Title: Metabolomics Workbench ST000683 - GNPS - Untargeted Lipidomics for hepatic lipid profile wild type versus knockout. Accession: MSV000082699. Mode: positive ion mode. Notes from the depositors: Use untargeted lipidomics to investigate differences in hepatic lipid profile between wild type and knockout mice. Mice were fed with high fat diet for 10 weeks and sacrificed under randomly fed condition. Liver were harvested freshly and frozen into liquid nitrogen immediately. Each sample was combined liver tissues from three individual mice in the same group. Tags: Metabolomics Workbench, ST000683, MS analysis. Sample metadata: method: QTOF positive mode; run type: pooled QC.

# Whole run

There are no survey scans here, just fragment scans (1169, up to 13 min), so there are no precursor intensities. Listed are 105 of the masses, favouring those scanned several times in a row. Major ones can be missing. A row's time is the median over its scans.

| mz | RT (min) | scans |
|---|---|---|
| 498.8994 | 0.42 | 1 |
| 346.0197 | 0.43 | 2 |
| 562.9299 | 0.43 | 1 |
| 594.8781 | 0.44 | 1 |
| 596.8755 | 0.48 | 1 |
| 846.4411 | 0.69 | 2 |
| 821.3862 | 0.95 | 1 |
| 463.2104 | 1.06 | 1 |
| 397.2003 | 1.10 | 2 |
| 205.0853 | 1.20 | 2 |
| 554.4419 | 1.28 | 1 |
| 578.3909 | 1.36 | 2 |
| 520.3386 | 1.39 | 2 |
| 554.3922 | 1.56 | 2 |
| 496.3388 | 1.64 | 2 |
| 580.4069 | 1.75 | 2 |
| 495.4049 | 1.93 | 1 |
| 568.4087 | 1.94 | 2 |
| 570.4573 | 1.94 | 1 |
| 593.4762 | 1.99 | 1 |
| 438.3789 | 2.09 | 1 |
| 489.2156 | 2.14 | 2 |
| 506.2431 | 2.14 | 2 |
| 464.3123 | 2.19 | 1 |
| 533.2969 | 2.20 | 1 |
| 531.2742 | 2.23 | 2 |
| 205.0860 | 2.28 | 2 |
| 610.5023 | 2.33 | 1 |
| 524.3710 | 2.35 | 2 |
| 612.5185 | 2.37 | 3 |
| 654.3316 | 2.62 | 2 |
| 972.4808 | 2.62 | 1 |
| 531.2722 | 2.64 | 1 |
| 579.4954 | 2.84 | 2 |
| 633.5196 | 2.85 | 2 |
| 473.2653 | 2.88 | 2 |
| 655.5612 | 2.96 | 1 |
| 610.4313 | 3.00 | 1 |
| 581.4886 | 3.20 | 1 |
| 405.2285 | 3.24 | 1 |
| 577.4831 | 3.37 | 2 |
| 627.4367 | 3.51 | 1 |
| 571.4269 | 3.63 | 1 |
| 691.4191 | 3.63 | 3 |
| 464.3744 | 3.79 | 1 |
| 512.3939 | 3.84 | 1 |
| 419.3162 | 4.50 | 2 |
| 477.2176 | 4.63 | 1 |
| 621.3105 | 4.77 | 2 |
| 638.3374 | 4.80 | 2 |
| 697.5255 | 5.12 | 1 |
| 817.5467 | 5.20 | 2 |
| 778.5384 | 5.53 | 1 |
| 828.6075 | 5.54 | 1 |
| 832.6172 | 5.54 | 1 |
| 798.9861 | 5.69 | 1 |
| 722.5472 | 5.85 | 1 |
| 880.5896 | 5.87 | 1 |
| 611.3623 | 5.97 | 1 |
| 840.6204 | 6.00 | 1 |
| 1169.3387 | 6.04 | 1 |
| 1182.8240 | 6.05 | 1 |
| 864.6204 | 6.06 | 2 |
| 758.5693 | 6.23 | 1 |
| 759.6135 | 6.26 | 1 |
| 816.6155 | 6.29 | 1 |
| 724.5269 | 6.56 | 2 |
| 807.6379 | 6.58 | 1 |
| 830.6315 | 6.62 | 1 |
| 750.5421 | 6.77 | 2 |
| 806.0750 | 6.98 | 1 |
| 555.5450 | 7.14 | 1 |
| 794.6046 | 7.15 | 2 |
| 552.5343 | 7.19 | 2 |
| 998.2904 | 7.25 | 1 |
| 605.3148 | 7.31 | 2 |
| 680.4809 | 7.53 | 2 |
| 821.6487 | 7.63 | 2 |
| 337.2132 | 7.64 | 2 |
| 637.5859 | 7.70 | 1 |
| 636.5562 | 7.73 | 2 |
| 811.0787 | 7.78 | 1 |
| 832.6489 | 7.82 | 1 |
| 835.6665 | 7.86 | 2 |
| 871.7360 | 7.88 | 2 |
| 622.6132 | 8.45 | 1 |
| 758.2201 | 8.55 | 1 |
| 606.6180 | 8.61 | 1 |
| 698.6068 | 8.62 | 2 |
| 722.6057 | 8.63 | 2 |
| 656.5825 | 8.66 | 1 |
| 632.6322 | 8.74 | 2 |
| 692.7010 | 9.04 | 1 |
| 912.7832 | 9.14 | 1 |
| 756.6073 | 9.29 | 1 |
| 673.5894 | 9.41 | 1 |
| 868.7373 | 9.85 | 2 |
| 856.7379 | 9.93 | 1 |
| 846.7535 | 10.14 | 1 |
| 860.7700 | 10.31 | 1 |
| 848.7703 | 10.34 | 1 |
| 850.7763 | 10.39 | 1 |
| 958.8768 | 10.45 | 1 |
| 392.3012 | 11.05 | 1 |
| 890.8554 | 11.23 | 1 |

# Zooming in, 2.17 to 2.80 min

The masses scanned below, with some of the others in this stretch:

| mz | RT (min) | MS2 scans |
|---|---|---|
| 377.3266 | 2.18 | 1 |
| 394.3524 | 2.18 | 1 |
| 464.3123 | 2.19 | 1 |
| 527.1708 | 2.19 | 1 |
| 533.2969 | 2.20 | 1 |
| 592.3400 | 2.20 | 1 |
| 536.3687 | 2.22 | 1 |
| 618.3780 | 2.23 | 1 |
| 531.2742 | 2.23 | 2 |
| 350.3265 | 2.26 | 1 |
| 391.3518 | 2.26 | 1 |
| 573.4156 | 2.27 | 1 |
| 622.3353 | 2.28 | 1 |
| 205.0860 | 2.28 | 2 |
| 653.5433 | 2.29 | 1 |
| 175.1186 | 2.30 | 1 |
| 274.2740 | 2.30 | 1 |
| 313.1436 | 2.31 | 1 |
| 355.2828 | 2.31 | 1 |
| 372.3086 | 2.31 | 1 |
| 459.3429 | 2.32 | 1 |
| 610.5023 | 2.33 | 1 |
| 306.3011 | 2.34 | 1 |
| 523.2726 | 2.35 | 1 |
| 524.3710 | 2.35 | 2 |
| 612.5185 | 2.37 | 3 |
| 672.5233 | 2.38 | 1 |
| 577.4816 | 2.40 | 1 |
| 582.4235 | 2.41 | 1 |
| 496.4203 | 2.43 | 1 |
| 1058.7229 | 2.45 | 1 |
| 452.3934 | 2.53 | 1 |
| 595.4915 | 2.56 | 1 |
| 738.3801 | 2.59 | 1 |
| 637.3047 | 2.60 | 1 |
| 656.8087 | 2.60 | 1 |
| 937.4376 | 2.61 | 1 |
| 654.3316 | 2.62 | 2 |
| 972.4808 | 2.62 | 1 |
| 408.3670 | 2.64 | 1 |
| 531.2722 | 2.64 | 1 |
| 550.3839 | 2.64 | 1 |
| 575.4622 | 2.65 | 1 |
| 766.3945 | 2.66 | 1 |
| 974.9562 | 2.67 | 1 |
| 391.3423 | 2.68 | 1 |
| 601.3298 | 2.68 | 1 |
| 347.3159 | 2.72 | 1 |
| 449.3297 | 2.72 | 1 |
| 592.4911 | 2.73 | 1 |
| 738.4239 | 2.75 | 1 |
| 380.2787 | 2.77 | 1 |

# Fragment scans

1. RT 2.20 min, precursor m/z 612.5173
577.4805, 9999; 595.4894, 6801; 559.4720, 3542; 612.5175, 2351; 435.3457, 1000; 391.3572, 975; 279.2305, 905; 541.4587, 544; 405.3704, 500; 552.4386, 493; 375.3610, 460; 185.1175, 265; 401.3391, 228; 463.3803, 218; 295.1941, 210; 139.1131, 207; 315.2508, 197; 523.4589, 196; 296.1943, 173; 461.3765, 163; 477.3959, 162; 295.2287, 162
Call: C36H70NO6+; most likely C36H66O6 as [M+NH4]+. No structure assigned. Estimated probability 0.86.
Assigned peaks: 612.5175 C36H70NO6+ (precursor) | 577.4805 C36H65O5+ loss of H2O + NH3 | 559.4720 C36H63O4+ loss of 2 H2O + NH3 | 541.4587 C36H61O3+ | 405.3704 C27H49O2+ | 391.3572 C26H47O2+ | 375.3610 C26H47O+ | 279.2305 C18H31O2+

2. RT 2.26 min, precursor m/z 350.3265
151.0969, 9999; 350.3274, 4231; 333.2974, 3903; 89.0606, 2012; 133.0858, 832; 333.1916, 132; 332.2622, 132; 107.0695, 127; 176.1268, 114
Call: [M+NH4]+ of C19H40O4; a weak lead is 2-[2-(2-tridecoxyethoxy)ethoxy]ethanol, CCCCCCCCCCCCCOCCOCCOCCO or something close to it. Estimated probability 0.65. Likely class: Organooxygen compounds. A better scan would help confirm this.
Assigned peaks: 350.3274 C19H44NO4+ (precursor) | 151.0969 C6H15O4+

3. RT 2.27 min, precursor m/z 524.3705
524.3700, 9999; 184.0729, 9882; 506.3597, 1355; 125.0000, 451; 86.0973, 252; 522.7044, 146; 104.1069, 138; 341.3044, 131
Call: C26H54NO7P, seen as [M+H]+: LPC 18:0.
Assigned peaks: 524.3700 C26H55NO7P+ (precursor) | 506.3597 C26H53NO6P+ loss of H2O | 184.0729 C5H15NO4P+ | 104.1069 C5H14NO+ | 86.0973 C5H12N+

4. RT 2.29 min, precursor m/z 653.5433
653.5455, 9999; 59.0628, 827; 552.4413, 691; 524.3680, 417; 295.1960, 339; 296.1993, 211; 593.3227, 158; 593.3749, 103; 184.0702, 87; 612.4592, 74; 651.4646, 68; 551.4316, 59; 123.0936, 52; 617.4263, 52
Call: Ion formula probably C38H73N2O6+. Another ion of the same compound would help confirm this.

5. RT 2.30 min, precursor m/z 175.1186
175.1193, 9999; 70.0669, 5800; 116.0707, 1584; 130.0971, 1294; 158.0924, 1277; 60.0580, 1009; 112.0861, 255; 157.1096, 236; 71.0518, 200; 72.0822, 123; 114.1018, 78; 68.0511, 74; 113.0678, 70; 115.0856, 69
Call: Neutral formula C6H14N4O2 ([M+H]+); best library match Arginine, SMILES N=C(N)NCCCC(N)C(=O)O.
Assigned peaks: 175.1193 C6H15N4O2+ (precursor) | 158.0924 C6H12N3O2+ loss of NH3 | 130.0971 C5H12N3O+ loss of CH3NO | 116.0707 C5H10NO2+ loss of CH5N3 | 115.0856 C5H11N2O+ loss of CH4N2O | 114.1018 C5H12N3+ loss of CH3NO2 | 112.0861 C5H10N3+ loss of CH5NO2

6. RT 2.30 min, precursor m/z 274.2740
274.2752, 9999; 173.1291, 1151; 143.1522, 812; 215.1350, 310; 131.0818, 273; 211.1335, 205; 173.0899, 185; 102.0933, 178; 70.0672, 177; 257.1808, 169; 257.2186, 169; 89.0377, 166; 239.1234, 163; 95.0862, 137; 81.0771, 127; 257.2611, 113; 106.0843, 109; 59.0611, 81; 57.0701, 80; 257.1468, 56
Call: Ion formula probably C16H36NO2+.

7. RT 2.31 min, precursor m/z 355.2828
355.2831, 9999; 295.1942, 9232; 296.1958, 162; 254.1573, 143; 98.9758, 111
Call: Comes out with scan 2, and the two masses fit one molecule, C19H40O4, as [M+NH4]+ there and [M+Na]+ here. That would make the ion C19H40NaO4+.

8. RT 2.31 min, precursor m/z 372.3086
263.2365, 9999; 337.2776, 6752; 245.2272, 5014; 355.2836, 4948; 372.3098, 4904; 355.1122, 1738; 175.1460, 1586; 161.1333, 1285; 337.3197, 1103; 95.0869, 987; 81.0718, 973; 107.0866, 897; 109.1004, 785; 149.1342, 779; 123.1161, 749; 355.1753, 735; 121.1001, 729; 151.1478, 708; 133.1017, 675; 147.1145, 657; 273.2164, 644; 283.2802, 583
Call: Composition C19H43NNaO4+; not identified further. Another ion of the same compound would help confirm this. Estimated probability 0.93.
Assigned peaks: 372.3098 C19H43NNaO4+ (precursor) | 355.2836 C19H40NaO4+ loss of NH3 | 263.2365 C18H31O+ | 245.2272 C18H29+ | 161.1333 C12H17+ | 151.1478 C11H19+ | 133.1017 C10H13+ | 123.1161 C9H15+ | 109.1004 C8H13+

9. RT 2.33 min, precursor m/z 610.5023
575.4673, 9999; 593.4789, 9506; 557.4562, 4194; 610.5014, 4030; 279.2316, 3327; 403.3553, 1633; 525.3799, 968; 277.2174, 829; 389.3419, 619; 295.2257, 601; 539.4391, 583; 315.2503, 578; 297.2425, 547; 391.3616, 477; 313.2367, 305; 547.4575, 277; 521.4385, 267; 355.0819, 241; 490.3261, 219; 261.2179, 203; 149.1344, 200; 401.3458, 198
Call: C36H68NO6+; most likely C36H64O6 as [M+NH4]+. No structure assigned. Estimated probability 0.98.
Assigned peaks: 610.5014 C36H68NO6+ (precursor) | 593.4789 C36H65O6+ loss of NH3 | 575.4673 C36H63O5+ loss of H2O + NH3 | 557.4562 C36H61O4+ loss of 2 H2O + NH3 | 403.3553 C27H47O2+ | 389.3419 C26H45O2+ | 297.2425 C18H33O3+ | 295.2257 C18H31O3+ | 279.2316 C18H31O2+ | 277.2174 C18H29O2+

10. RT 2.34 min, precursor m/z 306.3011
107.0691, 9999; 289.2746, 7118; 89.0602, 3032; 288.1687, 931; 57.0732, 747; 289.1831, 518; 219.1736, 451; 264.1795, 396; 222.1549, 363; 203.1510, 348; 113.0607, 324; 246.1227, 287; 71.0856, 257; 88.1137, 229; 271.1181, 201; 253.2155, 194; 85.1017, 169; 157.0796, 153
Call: Neutral losses: NH3 to 289.2746. Small ions: 89.0602 C4H9O2+.

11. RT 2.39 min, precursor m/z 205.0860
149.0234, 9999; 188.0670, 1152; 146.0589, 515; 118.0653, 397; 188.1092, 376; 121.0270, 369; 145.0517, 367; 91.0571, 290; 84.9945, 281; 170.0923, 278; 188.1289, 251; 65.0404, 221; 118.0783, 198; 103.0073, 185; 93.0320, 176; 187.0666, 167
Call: Ion formula probably C12H13O3+. The call may need more than this one scan. Estimated probability 0.76.
Structure candidates for C12H14O4 [M+H-H2O]+, most likely first: Monobutyl phthalate, CCCCOC(=O)c1ccccc1C(=O)O (0.50) | something else (0.50)
Assigned peaks: 149.0234 C8H5O3+ loss of C4H8

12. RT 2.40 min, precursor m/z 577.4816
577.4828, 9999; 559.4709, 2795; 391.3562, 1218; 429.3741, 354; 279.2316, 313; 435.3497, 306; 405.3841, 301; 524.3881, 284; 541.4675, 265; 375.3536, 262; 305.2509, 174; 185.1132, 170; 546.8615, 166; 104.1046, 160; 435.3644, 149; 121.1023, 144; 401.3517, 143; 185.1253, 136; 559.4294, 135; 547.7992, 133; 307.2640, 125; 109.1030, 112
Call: This mass peaks at the same time as that of scan 1, and the two masses fit one molecule, C36H66O6, as [M+NH4]+ there and [M+H-H2O]+ here. The ion is then C36H65O5+.
Assigned peaks: 577.4828 C36H65O5+ (precursor) | 559.4709 C36H63O4+ loss of H2O | 429.3741 C29H49O2+ | 391.3562 C26H47O2+ | 307.2640 C20H35O2+ | 279.2316 C18H31O2+

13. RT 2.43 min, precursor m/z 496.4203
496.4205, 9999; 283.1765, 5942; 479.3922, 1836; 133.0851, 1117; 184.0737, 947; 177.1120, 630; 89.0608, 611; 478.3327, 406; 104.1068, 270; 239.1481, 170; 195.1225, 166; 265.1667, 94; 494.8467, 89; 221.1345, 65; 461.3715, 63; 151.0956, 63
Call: C26H58NO7+; most likely C26H54O7 as [M+NH4]+. No structure assigned. Estimated probability 0.98. Likely class: Organooxygen compounds.
Structure candidates for C26H54O7 [M+NH4]+, most likely first: 3,6,9,12,15,18-Hexaoxadotriacontan-1-ol, CCCCCCCCCCCCCCOCCOCCOCCOCCOCCOCCO (0.48) | CCCCCCCCCCCCC(C)OCCOCCOCCOCCOCCOCCO (in silico) (0.05) | something else (0.47)
Assigned peaks: 496.4205 C26H58NO7+ (precursor) | 479.3922 C26H55O7+ loss of NH3 | 283.1765 C12H27O7+

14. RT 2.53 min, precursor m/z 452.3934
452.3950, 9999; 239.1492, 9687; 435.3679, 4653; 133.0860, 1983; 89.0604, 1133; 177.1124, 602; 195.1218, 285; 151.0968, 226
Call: C24H54NO6+; most likely C24H50O6 as [M+NH4]+. No structure assigned. Estimated probability 0.98. Likely class: Organooxygen compounds.
Structure candidates for C24H50O6 [M+NH4]+, most likely first: CCCCCCCCCCCCCCOCCOCCOCCOCCOCCO (0.43) | CCCCCCCCCCCCC(C)OCCOCCOCCOCCOCCO (in silico) (0.05) | something else (0.52)
Assigned peaks: 452.3950 C24H54NO6+ (precursor) | 435.3679 C24H51O6+ loss of NH3 | 239.1492 C10H23O6+

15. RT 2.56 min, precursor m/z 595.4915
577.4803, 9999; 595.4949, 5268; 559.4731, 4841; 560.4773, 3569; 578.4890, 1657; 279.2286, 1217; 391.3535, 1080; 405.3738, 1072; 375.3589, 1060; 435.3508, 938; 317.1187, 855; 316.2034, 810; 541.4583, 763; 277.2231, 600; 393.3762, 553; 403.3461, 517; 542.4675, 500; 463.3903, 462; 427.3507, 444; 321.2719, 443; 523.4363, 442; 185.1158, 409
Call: C36H67O6+; most likely C36H66O6 as [M+H]+. No structure assigned. Estimated probability 0.84.
Assigned peaks: 595.4949 C36H67O6+ (precursor) | 578.4890 C36H66O5+• | 577.4803 C36H65O5+ loss of H2O | 560.4773 C36H64O4+• | 559.4731 C36H63O4+ loss of 2 H2O | 523.4363 C32H59O5+ loss of C4H8O | 405.3738 C27H49O2+

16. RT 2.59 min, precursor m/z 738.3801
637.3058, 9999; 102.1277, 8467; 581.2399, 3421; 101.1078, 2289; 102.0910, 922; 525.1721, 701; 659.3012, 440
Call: Small ions: 102.1277 C6H16N+, 101.1078 C5H13N2+.

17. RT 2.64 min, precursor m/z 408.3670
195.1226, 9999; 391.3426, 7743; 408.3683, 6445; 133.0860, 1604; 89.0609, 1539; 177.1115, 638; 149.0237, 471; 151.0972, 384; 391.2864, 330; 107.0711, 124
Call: [M+NH4]+ of C22H46O5; a weak lead is 2-[2-[2-(2-tetradecoxyethoxy)ethoxy]ethoxy]ethanol, CCCCCCCCCCCCCCOCCOCCOCCOCCO or something close to it. Estimated probability 0.51. Likely class: Organooxygen compounds.
Assigned peaks: 408.3683 C22H50NO5+ (precursor) | 391.3426 C22H47O5+ loss of NH3 | 195.1226 C8H19O5+

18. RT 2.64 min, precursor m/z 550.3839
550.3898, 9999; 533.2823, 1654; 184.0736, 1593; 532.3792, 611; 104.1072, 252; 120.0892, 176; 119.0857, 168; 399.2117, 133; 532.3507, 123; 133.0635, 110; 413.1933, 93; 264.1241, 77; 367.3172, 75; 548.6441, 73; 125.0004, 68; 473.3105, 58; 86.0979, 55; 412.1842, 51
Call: LPC 20:1, C28H56NO7P, [M+H]+; lysophosphatidylcholine by its class-specific fragments.
Assigned peaks: 550.3898 C28H57NO7P+ (precursor) | 264.1241 C14H18NO4+ | 184.0736 C5H15NO4P+ | 125.0004 C2H6O4P+ | 119.0857 C9H11+ | 104.1072 C5H14NO+

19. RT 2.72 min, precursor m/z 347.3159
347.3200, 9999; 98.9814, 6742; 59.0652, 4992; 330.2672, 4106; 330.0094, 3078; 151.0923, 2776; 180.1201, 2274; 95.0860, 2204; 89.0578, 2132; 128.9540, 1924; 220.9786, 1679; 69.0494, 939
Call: Ion formula probably C20H43O4+. Another ion of the same compound would help confirm this.

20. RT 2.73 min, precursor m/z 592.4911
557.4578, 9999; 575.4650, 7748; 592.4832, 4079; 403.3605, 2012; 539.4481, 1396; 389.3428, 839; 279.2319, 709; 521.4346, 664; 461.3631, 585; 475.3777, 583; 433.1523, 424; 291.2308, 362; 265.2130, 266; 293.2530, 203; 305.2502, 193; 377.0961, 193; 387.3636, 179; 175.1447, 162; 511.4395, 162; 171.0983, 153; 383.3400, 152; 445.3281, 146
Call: C36H66NO5+; most likely C36H62O5 as [M+NH4]+. No structure assigned. Estimated probability 0.93.
Assigned peaks: 575.4650 C36H63O5+ loss of NH3 | 557.4578 C36H61O4+ loss of H2O + NH3 | 539.4481 C36H59O3+ loss of 2 H2O + NH3 | 521.4346 C36H57O2+ | 475.3777 C30H51O4+ | 461.3631 C29H49O4+ | 389.3428 C26H45O2+ | 279.2319 C18H31O2+

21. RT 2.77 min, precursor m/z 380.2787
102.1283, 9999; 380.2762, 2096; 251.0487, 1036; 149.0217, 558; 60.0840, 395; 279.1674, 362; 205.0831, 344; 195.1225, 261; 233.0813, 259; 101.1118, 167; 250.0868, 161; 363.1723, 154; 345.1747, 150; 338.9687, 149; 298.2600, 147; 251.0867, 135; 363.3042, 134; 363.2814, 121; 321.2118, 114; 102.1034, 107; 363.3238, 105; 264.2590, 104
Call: Formula candidates: C22H38NO4+, score 0.19. Small ions: 102.1283 C6H16N+.

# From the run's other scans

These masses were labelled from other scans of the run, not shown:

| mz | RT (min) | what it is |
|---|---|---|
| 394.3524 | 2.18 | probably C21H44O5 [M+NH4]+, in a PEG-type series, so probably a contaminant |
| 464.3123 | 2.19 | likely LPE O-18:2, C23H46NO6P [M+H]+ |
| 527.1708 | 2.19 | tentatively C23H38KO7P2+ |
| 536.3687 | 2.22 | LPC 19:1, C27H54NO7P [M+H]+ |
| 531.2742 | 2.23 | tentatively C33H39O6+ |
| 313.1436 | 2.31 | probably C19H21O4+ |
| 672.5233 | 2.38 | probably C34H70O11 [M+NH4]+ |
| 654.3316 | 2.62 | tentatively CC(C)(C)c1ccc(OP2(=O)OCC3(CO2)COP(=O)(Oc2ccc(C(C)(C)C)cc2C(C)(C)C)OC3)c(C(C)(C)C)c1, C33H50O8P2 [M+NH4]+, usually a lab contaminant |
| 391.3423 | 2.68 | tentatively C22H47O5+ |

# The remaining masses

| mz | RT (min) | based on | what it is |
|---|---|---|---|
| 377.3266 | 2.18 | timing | probably [M+H]+ of the molecule that gives 394.3524 (C21H44O5), in a PEG-type series, so probably a contaminant |
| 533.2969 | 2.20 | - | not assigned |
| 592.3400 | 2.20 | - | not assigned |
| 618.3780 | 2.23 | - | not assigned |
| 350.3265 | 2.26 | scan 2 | tentatively 2-[2-(2-tridecoxyethoxy)ethoxy]ethanol or an isomer, C19H40O4 [M+NH4]+, usually a lab contaminant |
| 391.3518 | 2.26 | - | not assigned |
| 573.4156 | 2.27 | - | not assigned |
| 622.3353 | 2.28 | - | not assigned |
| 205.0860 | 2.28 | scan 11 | tentatively C12H13O3+ |
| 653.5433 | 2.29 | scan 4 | tentatively C38H73N2O6+ |
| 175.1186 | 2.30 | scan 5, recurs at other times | putatively Arginine, C6H14N4O2 [M+H]+ (perhaps background, or a peak's tail) |
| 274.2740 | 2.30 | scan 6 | tentatively C16H36NO2+ |
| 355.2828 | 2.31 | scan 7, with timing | probably [M+Na]+ of the molecule that gives 350.3265 (tentatively 2-[2-(2-tridecoxyethoxy)ethoxy]ethanol or an isomer), usually a lab contaminant |
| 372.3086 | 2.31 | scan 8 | probably C19H43NNaO4+ |
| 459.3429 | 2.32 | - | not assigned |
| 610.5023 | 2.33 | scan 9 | probably C36H64O6 [M+NH4]+ |
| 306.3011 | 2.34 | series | likely an ethoxylated polymer, in a series 44.026 Da apart in neutral mass |
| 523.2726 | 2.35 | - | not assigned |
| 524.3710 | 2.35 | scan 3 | putatively LPC 18:0, C26H54NO7P [M+H]+ |
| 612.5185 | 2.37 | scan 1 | probably C36H66O6 [M+NH4]+ |
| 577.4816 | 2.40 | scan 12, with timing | probably [M+H-H2O]+ of the molecule that gives 612.5185 (C36H66O6) |
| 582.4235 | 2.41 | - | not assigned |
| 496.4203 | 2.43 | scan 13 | probably C26H54O7 [M+NH4]+ |
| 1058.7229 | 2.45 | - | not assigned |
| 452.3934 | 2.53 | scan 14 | probably C24H50O6 [M+NH4]+ |
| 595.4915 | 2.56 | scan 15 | probably C36H66O6 [M+H]+ |
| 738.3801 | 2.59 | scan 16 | not assigned |
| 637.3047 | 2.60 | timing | probably [M+H]+ of the molecule that gives 654.3316 (C33H50O8P2), usually a lab contaminant |
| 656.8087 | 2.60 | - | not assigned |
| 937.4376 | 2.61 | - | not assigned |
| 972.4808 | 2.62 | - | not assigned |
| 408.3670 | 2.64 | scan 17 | tentatively 2-[2-[2-(2-tetradecoxyethoxy)ethoxy]ethoxy]ethanol or an isomer, C22H46O5 [M+NH4]+, usually a lab contaminant |
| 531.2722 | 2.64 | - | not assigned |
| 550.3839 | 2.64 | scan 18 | LPC 20:1, C28H56NO7P [M+H]+ |
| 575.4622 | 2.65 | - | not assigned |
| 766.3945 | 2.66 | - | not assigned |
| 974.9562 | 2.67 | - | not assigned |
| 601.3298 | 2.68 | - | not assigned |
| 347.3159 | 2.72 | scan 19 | tentatively C20H43O4+ |
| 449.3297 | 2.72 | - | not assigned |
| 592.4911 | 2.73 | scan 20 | probably C36H62O5 [M+NH4]+ |
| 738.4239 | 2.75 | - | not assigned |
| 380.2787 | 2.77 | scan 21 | not assigned |

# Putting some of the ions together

- At 2.18 min, 2 masses probably come from one molecule, C21H44O5, in a PEG-type series, so probably a contaminant: 394.3524 [M+NH4]+ and 377.3266 [M+H]+.
- At 2.26 min, 2 masses probably come from one molecule, tentatively 2-[2-(2-tridecoxyethoxy)ethoxy]ethanol or an isomer (C19H40O4), usually a lab contaminant: 350.3265 [M+NH4]+ and 355.2828 [M+Na]+.
- At 2.37 min, 2 masses probably come from one molecule, C36H66O6: 612.5185 [M+NH4]+ and 577.4816 [M+H-H2O]+.
- At 2.62 min, 2 masses probably come from one molecule, tentatively CC(C)(C)c1ccc(OP2(=O)OCC3(CO2)COP(=O)(Oc2ccc(C(C)(C)C)cc2C(C)(C)C)OC3)c(C(C)(C)C)c1 (C33H50O8P2), usually a lab contaminant: 654.3316 [M+NH4]+ and 637.3047 [M+H]+.